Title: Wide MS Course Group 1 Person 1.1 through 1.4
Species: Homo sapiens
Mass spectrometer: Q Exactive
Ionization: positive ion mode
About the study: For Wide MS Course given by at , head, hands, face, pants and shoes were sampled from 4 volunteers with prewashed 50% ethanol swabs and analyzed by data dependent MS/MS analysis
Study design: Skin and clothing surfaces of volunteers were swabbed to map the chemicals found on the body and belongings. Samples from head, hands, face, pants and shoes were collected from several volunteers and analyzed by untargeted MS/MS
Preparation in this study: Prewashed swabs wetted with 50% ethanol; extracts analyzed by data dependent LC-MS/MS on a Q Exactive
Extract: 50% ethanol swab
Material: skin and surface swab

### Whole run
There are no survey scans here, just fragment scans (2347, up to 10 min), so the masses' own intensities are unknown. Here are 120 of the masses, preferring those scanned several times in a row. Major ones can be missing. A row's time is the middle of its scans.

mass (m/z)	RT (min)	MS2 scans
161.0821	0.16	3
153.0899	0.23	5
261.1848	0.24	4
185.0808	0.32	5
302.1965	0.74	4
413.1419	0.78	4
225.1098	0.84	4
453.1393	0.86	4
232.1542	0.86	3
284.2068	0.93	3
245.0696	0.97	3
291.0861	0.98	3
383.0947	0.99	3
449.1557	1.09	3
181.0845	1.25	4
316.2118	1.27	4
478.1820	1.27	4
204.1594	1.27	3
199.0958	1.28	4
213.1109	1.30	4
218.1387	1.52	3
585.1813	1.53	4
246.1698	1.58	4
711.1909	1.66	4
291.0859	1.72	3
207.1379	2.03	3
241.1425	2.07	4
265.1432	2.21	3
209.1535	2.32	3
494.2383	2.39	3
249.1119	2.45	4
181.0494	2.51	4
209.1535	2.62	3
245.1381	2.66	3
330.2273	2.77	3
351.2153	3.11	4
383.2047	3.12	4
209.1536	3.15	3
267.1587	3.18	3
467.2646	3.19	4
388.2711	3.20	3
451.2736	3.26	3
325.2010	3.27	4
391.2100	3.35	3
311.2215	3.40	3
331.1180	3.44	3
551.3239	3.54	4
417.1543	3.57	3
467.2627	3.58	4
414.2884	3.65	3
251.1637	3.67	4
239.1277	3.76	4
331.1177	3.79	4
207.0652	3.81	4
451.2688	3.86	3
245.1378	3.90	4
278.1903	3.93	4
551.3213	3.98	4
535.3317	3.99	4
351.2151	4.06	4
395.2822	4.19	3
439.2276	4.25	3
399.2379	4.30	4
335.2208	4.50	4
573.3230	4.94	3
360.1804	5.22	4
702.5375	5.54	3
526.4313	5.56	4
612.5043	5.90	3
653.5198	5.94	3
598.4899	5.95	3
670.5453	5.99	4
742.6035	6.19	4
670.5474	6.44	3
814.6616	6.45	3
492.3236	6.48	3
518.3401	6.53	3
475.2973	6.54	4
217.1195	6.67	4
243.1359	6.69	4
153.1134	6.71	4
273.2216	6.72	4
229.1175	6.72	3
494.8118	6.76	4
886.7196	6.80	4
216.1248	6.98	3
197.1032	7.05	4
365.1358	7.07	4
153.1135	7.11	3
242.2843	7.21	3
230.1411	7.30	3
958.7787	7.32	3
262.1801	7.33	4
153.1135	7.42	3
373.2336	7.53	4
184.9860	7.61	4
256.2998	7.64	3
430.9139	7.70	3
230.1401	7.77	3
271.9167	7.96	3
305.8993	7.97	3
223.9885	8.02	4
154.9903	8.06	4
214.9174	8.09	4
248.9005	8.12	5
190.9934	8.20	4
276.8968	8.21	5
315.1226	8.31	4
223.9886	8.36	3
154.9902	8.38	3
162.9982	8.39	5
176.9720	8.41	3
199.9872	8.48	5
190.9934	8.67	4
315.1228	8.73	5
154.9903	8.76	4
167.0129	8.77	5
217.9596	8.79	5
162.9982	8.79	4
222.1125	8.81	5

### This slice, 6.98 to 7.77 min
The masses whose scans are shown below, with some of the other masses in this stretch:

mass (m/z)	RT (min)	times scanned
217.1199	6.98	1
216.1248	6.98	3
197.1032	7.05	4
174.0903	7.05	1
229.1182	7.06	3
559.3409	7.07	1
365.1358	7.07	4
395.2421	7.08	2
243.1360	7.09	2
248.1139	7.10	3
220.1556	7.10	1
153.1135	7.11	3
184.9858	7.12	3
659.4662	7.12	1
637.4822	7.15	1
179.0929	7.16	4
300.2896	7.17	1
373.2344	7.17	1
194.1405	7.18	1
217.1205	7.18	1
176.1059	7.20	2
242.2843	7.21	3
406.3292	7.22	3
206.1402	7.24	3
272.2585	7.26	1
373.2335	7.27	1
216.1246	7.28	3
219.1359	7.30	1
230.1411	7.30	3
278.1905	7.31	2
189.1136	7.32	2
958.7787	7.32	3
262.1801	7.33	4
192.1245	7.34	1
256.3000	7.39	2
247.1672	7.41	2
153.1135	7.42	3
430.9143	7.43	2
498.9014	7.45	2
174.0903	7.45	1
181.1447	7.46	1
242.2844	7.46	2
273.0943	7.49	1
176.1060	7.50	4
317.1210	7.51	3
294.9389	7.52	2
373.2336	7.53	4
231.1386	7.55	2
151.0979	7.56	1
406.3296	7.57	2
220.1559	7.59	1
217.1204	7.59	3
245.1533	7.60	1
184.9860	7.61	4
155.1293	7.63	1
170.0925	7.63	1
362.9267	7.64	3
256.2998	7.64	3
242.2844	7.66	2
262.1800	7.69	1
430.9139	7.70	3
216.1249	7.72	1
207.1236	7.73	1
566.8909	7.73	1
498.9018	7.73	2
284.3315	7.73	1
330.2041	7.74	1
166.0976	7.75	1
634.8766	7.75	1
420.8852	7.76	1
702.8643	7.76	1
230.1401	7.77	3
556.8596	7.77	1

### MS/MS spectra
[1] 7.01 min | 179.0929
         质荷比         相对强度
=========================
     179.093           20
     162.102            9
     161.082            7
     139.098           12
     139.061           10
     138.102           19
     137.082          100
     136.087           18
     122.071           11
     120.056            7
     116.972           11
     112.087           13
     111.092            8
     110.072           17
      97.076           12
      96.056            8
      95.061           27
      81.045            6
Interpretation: C8H11N4O+; most likely C8H10N4O as [M+H]+. No structure assigned.
Peaks: 81.045 C4H5N2+ (loss of C4H6N2O) | 95.061 C5H7N2+ (loss of C3H4N2O) | 96.056 C4H6N3+ (loss of C4H5NO) | 97.076 C5H9N2+ (loss of C3H2N2O) | 110.072 C5H8N3+ (loss of C3H3NO) | 111.092 C6H11N2+ (loss of C2N2O) | 112.087 C5H10N3+ (loss of C3HNO) | 120.056 C6H6N3+ (loss of C2H5NO) | 122.071 C6H8N3+ (loss of C2H3NO) | 136.087 C7H10N3+ (loss of HNCO) | 137.082 C6H9N4+ (loss of C2H2O) | 139.061 C5H7N4O+ (loss of C3H4) | 161.082 C8H9N4+ (loss of H2O) | 179.093 precursor

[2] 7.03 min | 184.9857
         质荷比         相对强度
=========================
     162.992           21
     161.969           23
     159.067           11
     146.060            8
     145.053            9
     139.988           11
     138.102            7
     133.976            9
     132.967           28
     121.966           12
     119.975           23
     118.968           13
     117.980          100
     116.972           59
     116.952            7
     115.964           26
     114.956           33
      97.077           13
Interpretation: Likely inorganic or metal-containing ion.

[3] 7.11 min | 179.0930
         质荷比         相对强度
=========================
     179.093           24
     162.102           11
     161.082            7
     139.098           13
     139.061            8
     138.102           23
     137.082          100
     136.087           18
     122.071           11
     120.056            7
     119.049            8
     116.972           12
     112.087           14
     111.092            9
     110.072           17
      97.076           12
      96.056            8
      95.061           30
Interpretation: C8H11N4O+; most likely C8H10N4O as [M+H]+. No structure assigned.
Peaks: 95.061 C5H7N2+ (loss of C3H4N2O) | 96.056 C4H6N3+ (loss of C4H5NO) | 97.076 C5H9N2+ (loss of C3H2N2O) | 110.072 C5H8N3+ (loss of C3H3NO) | 111.092 C6H11N2+ (loss of C2N2O) | 112.087 C5H10N3+ (loss of C3HNO) | 120.056 C6H6N3+ (loss of C2H5NO) | 122.071 C6H8N3+ (loss of C2H3NO) | 136.087 C7H10N3+ (loss of HNCO) | 137.082 C6H9N4+ (loss of C2H2O) | 139.061 C5H7N4O+ (loss of C3H4) | 161.082 C8H9N4+ (loss of H2O) | 179.093 precursor

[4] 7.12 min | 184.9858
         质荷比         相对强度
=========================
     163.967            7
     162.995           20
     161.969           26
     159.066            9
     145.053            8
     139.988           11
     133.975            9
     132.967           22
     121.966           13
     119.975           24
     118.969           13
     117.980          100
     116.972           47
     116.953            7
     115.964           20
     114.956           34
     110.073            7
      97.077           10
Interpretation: Likely inorganic or metal-containing ion.

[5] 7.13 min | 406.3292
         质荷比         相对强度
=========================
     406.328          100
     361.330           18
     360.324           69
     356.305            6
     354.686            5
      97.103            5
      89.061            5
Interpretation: Best ion formula, uncertain: C23H45NNaO3+. A better scan would help confirm this.
Peaks: 360.324 C22H43NNaO+ (loss of CH2O2) | 406.328 precursor
Possible structures for C23H45NO3 [M+Na]+ (probability): 11-(dodecanoylamino)undecanoic acid, CCCCCCCCCCCC(=O)NCCCCCCCCCCC(=O)O: 7% | not listed: 93%

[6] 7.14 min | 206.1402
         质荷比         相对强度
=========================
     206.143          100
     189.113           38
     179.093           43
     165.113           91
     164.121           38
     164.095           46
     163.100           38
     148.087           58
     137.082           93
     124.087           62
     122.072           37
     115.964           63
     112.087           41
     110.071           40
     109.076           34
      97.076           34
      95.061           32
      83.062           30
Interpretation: Precursor loses NH3 to 189.113. Low-mass fragments fit 148.087 C8H10N3+, 124.087 C6H10N3+, 110.071 C5H8N3+, 109.076 C6H9N2+, 97.076 C5H9N2+, 95.061 C5H7N2+. Formula: undetermined. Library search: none.

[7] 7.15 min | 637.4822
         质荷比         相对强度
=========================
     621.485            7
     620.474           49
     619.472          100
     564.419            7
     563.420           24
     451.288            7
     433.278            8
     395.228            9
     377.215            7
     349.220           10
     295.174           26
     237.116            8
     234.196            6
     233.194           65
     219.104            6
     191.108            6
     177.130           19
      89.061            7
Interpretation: Precursor loses H2O to 619.472. Low-mass fragments fit 89.061 C4H9O2+. Formula: undetermined. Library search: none.

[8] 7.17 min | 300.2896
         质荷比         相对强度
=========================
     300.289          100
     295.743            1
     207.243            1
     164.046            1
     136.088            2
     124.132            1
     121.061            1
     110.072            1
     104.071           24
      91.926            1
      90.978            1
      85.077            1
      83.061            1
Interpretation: Best ion formula, uncertain: C18H38NO2+.
Peaks: 104.071 C4H10NO2+ | 300.289 precursor

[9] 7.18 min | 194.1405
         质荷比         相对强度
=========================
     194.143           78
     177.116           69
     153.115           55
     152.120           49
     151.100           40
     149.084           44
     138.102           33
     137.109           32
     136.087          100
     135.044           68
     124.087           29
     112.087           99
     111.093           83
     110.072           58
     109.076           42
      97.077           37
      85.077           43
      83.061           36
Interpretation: Precursor loses C2H7N to 149.084. Low-mass fragments fit 138.102 C7H12N3+, 136.087 C7H10N3+, 124.087 C6H10N3+, 112.087 C5H10N3+, 109.076 C6H9N2+, 85.077 C4H9N2+, 83.061 C4H7N2+. Formula: undetermined. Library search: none.

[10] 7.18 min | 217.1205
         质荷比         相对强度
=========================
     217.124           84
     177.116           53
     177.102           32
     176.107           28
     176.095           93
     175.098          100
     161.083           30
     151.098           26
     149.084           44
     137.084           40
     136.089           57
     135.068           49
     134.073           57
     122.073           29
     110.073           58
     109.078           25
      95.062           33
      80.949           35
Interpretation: Formula: undetermined. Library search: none.

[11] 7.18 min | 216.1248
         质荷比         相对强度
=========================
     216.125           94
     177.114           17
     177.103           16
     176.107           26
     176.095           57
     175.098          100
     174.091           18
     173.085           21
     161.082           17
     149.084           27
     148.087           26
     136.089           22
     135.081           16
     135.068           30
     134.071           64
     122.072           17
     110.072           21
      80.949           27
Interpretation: Composition C11H14N5+; not identified further. A better scan would help confirm this.

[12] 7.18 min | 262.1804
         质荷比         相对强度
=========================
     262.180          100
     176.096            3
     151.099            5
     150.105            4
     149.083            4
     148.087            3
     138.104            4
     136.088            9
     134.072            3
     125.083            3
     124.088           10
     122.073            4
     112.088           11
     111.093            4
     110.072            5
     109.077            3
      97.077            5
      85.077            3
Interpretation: Best ion formula, uncertain: C16H24NO2+.
Peaks: 122.073 C8H10O+• | 134.072 C9H10O+• | 136.088 C9H12O+• | 149.083 C9H11NO+• | 150.105 C10H14O+• | 151.099 C9H13NO+• | 262.180 precursor

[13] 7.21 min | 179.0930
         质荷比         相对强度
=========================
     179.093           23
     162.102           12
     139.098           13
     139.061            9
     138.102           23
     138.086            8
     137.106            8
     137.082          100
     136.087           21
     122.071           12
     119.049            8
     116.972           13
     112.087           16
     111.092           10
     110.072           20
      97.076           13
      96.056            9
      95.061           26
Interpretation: C8H11N4O+; most likely C8H10N4O as [M+H]+. No structure assigned.
Peaks: 95.061 C5H7N2+ (loss of C3H4N2O) | 96.056 C4H6N3+ (loss of C4H5NO) | 97.076 C5H9N2+ (loss of C3H2N2O) | 110.072 C5H8N3+ (loss of C3H3NO) | 111.092 C6H11N2+ (loss of C2N2O) | 112.087 C5H10N3+ (loss of C3HNO) | 122.071 C6H8N3+ (loss of C2H3NO) | 136.087 C7H10N3+ (loss of HNCO) | 137.082 C6H9N4+ (loss of C2H2O) | 139.061 C5H7N4O+ (loss of C3H4) | 179.093 precursor

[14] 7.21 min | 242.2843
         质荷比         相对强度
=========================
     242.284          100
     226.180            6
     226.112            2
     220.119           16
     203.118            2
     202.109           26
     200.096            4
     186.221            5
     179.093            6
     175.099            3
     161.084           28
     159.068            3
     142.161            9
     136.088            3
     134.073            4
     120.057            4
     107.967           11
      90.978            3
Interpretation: Best ion formula, uncertain: C16H36N+.

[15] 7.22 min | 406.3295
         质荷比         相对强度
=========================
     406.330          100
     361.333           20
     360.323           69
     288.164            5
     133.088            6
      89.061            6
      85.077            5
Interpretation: Best ion formula, uncertain: C23H45NNaO3+. A better scan would help confirm this.
Peaks: 360.323 C22H43NNaO+ (loss of CH2O2) | 406.330 precursor
Possible structures for C23H45NO3 [M+Na]+ (probability): Serinolamide A, CCCCCCCCCCCCCC=CCCC(=O)N(C)C(CO)COC: 19% | 11-(dodecanoylamino)undecanoic acid, CCCCCCCCCCCC(=O)NCCCCCCCCCCC(=O)O: 3% | not listed: 78%

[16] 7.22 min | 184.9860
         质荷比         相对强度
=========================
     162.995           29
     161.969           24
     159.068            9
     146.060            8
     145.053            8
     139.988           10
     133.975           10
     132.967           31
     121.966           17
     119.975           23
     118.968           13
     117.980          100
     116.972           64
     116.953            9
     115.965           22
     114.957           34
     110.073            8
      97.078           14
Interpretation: Likely inorganic or metal-containing ion.

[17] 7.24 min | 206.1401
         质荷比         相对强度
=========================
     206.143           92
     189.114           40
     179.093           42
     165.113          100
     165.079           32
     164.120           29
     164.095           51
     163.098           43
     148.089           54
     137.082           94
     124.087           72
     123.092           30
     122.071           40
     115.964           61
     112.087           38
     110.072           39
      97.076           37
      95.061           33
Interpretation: Precursor loses NH3 to 189.114. Formula candidates: C10H16N5+ 0.57. Under C10H16N5+: peaks explained: 189.114 C10H13N4+, 165.113 C8H13N4+, 163.098 C8H11N4+, 137.082 C6H9N4+, 124.087 C6H10N3+, 122.071 C6H8N3+, 112.087 C5H10N3+, 110.072 C5H8N3+, 97.076 C5H9N2+, 95.061 C5H7N2+. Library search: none.

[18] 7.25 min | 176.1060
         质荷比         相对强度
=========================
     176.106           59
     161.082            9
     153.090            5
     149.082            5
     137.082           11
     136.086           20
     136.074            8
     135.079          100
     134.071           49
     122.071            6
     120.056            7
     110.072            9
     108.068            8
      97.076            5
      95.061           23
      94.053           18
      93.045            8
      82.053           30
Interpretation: Low-mass fragments fit 134.071 C7H8N3+, 122.071 C6H8N3+, 120.056 C6H6N3+. Formula: undetermined. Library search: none.

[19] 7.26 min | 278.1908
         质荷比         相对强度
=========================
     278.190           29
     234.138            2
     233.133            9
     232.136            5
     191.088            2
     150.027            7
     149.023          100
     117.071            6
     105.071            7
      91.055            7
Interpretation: Composition C20H24N+; not identified further. Some main peaks are unassigned, so the spectrum may be mixed.

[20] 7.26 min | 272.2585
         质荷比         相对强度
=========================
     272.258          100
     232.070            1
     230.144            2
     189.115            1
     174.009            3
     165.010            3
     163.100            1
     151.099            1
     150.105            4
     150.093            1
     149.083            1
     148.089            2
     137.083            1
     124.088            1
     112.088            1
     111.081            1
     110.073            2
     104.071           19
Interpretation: Low-mass fragments fit 104.071 C4H10NO2+. Formula candidates: C16H34NO2+ 0.41. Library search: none.

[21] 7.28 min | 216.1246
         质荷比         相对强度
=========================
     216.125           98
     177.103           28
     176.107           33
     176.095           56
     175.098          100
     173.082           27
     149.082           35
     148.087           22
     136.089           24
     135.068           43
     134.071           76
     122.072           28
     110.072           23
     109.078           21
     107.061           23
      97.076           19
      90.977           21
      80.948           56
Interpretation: Best ion formula, uncertain: C11H14N5+. The call may need more than this one scan.

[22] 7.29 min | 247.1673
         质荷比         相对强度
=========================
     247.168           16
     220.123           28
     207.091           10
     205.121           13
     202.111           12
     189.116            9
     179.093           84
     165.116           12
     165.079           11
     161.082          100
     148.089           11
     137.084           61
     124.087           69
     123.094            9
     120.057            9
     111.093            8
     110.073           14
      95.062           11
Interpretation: Best ion formula, uncertain: C12H19N6+. Another ion of the same compound would help confirm this. Some main peaks are unassigned, so the spectrum may be mixed.

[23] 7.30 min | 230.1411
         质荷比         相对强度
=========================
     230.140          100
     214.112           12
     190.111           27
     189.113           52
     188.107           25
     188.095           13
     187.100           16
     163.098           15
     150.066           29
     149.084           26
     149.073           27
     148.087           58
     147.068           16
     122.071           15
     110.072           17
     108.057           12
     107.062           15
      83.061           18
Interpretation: Best ion formula, uncertain: C12H16N5+. Another ion of the same compound would help confirm this.

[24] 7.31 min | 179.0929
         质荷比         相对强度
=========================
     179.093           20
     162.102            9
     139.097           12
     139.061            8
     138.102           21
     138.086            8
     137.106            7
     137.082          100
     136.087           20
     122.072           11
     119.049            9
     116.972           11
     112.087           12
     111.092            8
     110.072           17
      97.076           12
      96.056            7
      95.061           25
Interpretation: C8H11N4O+; most likely C8H10N4O as [M+H]+. No structure assigned.
Peaks: 95.061 C5H7N2+ (loss of C3H4N2O) | 96.056 C4H6N3+ (loss of C4H5NO) | 97.076 C5H9N2+ (loss of C3H2N2O) | 110.072 C5H8N3+ (loss of C3H3NO) | 111.092 C6H11N2+ (loss of C2N2O) | 112.087 C5H10N3+ (loss of C3HNO) | 122.072 C6H8N3+ (loss of C2H3NO) | 136.087 C7H10N3+ (loss of HNCO) | 137.082 C6H9N4+ (loss of C2H2O) | 139.061 C5H7N4O+ (loss of C3H4) | 179.093 precursor

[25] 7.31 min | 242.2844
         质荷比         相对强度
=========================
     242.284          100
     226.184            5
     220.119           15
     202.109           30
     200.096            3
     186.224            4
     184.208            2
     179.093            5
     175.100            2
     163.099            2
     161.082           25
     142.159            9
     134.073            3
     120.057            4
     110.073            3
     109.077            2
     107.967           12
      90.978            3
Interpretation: Best ion formula, uncertain: C16H36N+.

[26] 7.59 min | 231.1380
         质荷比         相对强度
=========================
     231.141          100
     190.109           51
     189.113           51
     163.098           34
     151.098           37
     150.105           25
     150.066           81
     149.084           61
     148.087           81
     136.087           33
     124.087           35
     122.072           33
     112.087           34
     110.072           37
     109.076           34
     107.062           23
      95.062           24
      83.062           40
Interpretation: Low-mass fragments fit 124.087 C6H10N3+, 109.076 C6H9N2+. Formula: undetermined. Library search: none.

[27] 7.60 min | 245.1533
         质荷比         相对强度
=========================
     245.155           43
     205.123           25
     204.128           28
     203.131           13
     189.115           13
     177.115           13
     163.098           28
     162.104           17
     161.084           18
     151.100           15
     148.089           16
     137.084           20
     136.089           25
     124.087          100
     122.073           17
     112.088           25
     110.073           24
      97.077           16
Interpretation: Best ion formula, uncertain: C16H21O2+. Another ion of the same compound would help confirm this.

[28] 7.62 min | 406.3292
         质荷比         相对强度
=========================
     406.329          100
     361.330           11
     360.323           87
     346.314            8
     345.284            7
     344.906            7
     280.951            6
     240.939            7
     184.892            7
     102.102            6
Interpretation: Best ion formula, uncertain: C23H45NNaO3+. A better scan would help confirm this.
Peaks: 360.323 C22H43NNaO+ (loss of CH2O2) | 406.329 precursor
Possible structures for C23H45NO3 [M+Na]+ (probability): 11-(dodecanoylamino)undecanoic acid, CCCCCCCCCCCC(=O)NCCCCCCCCCCC(=O)O: 6% | Serinolamide A, CCCCCCCCCCCCCC=CCCC(=O)N(C)C(CO)COC: 3% | not listed: 91%

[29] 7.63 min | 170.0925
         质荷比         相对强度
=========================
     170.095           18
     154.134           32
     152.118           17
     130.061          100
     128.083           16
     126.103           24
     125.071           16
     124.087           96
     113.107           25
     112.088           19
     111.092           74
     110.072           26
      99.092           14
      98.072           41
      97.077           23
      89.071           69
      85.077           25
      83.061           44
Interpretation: C7H12N3O2+; most likely C7H11N3O2 as [M+H]+. No structure assigned.
Peaks: 83.061 C4H7N2+ (loss of C3H5NO2) | 85.077 C4H9N2+ (loss of C3H3NO2) | 89.071 C3H9N2O+ (loss of C4H3NO) | 98.072 C4H8N3+ (loss of C3H4O2) | 99.092 C5H11N2+ (loss of C2HNO2) | 110.072 C5H8N3+ (loss of C2H4O2) | 111.092 C6H11N2+ (loss of CHNO2) | 124.087 C6H10N3+ (loss of CH2O2) | 125.071 C6H9N2O+ (loss of CH3NO) | 126.103 C6H12N3+ (loss of CO2) | 130.061 C4H8N3O2+ (loss of C3H4)

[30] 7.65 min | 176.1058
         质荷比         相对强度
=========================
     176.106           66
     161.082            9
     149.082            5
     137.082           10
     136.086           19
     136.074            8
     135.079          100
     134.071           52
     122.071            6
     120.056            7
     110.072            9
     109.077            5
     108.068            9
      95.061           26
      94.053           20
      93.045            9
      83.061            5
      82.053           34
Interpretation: Low-mass fragments fit 136.086 C7H10N3+, 134.071 C7H8N3+, 122.071 C6H8N3+, 120.056 C6H6N3+, 110.072 C5H8N3+, 109.077 C6H9N2+. Formula: undetermined. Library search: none.

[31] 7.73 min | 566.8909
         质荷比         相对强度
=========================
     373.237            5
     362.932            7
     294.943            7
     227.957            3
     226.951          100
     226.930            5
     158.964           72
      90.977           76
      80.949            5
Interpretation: Likely salt cluster ion.

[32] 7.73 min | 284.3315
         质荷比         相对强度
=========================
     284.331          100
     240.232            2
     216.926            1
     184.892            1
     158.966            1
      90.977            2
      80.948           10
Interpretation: Likely inorganic or metal-containing ion.

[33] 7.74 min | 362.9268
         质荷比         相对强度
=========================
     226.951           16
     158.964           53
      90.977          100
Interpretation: Likely salt cluster ion.

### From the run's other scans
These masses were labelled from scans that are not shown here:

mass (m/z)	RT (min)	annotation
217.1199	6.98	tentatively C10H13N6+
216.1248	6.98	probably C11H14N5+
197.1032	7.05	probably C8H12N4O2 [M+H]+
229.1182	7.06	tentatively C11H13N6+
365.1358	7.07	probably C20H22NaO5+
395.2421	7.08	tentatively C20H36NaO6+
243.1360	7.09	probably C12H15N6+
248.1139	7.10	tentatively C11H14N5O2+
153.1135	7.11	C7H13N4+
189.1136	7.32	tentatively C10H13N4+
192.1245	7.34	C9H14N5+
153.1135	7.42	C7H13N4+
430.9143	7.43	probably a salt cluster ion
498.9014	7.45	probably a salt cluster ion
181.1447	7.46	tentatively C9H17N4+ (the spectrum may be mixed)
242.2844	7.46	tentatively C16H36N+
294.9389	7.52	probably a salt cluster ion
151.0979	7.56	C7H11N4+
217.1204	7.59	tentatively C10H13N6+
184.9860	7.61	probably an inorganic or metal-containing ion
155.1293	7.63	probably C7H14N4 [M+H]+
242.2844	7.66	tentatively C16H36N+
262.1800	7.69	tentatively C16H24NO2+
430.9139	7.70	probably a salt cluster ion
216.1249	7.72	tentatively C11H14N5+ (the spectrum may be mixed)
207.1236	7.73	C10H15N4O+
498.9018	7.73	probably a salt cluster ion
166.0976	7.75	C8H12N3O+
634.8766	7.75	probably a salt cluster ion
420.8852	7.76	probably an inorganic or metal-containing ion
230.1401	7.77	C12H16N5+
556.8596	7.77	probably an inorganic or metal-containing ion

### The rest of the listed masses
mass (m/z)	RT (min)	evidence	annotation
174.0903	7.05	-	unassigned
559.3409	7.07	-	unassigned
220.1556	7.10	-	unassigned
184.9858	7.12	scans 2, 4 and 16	probably an inorganic or metal-containing ion
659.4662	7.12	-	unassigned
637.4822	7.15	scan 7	unassigned
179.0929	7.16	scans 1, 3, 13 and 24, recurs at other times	probably C8H10N4O [M+H]+ (perhaps background, or a peak's tail)
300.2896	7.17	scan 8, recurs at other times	tentatively C18H38NO2+ (perhaps background, or a peak's tail)
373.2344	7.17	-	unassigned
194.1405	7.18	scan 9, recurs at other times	unassigned (perhaps background, or a peak's tail)
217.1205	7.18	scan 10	unassigned
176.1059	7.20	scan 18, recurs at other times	unassigned (perhaps background, or a peak's tail)
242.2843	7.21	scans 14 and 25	tentatively C16H36N+
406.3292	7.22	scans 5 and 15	tentatively C23H45NNaO3+
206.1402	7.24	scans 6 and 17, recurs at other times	unassigned (perhaps background, or a peak's tail)
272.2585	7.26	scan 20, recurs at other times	unassigned (perhaps background, or a peak's tail)
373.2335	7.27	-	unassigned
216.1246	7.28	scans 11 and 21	probably C11H14N5+
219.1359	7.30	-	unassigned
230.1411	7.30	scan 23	tentatively C12H16N5+
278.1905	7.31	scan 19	probably C20H24N+ (the spectrum may be mixed)
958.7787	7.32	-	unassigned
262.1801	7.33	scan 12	tentatively C16H24NO2+
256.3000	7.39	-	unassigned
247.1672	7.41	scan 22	tentatively C12H19N6+ (the spectrum may be mixed)
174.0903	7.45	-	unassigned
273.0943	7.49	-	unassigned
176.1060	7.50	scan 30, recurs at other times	unassigned (perhaps background, or a peak's tail)
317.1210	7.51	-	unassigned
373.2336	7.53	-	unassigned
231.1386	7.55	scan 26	unassigned
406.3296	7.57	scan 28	tentatively C23H45NNaO3+
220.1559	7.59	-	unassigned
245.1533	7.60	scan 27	tentatively C16H21O2+
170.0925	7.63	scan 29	probably C7H11N3O2 [M+H]+
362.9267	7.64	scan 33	probably a salt cluster ion
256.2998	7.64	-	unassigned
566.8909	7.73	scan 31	probably a salt cluster ion
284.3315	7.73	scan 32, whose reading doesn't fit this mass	unassigned
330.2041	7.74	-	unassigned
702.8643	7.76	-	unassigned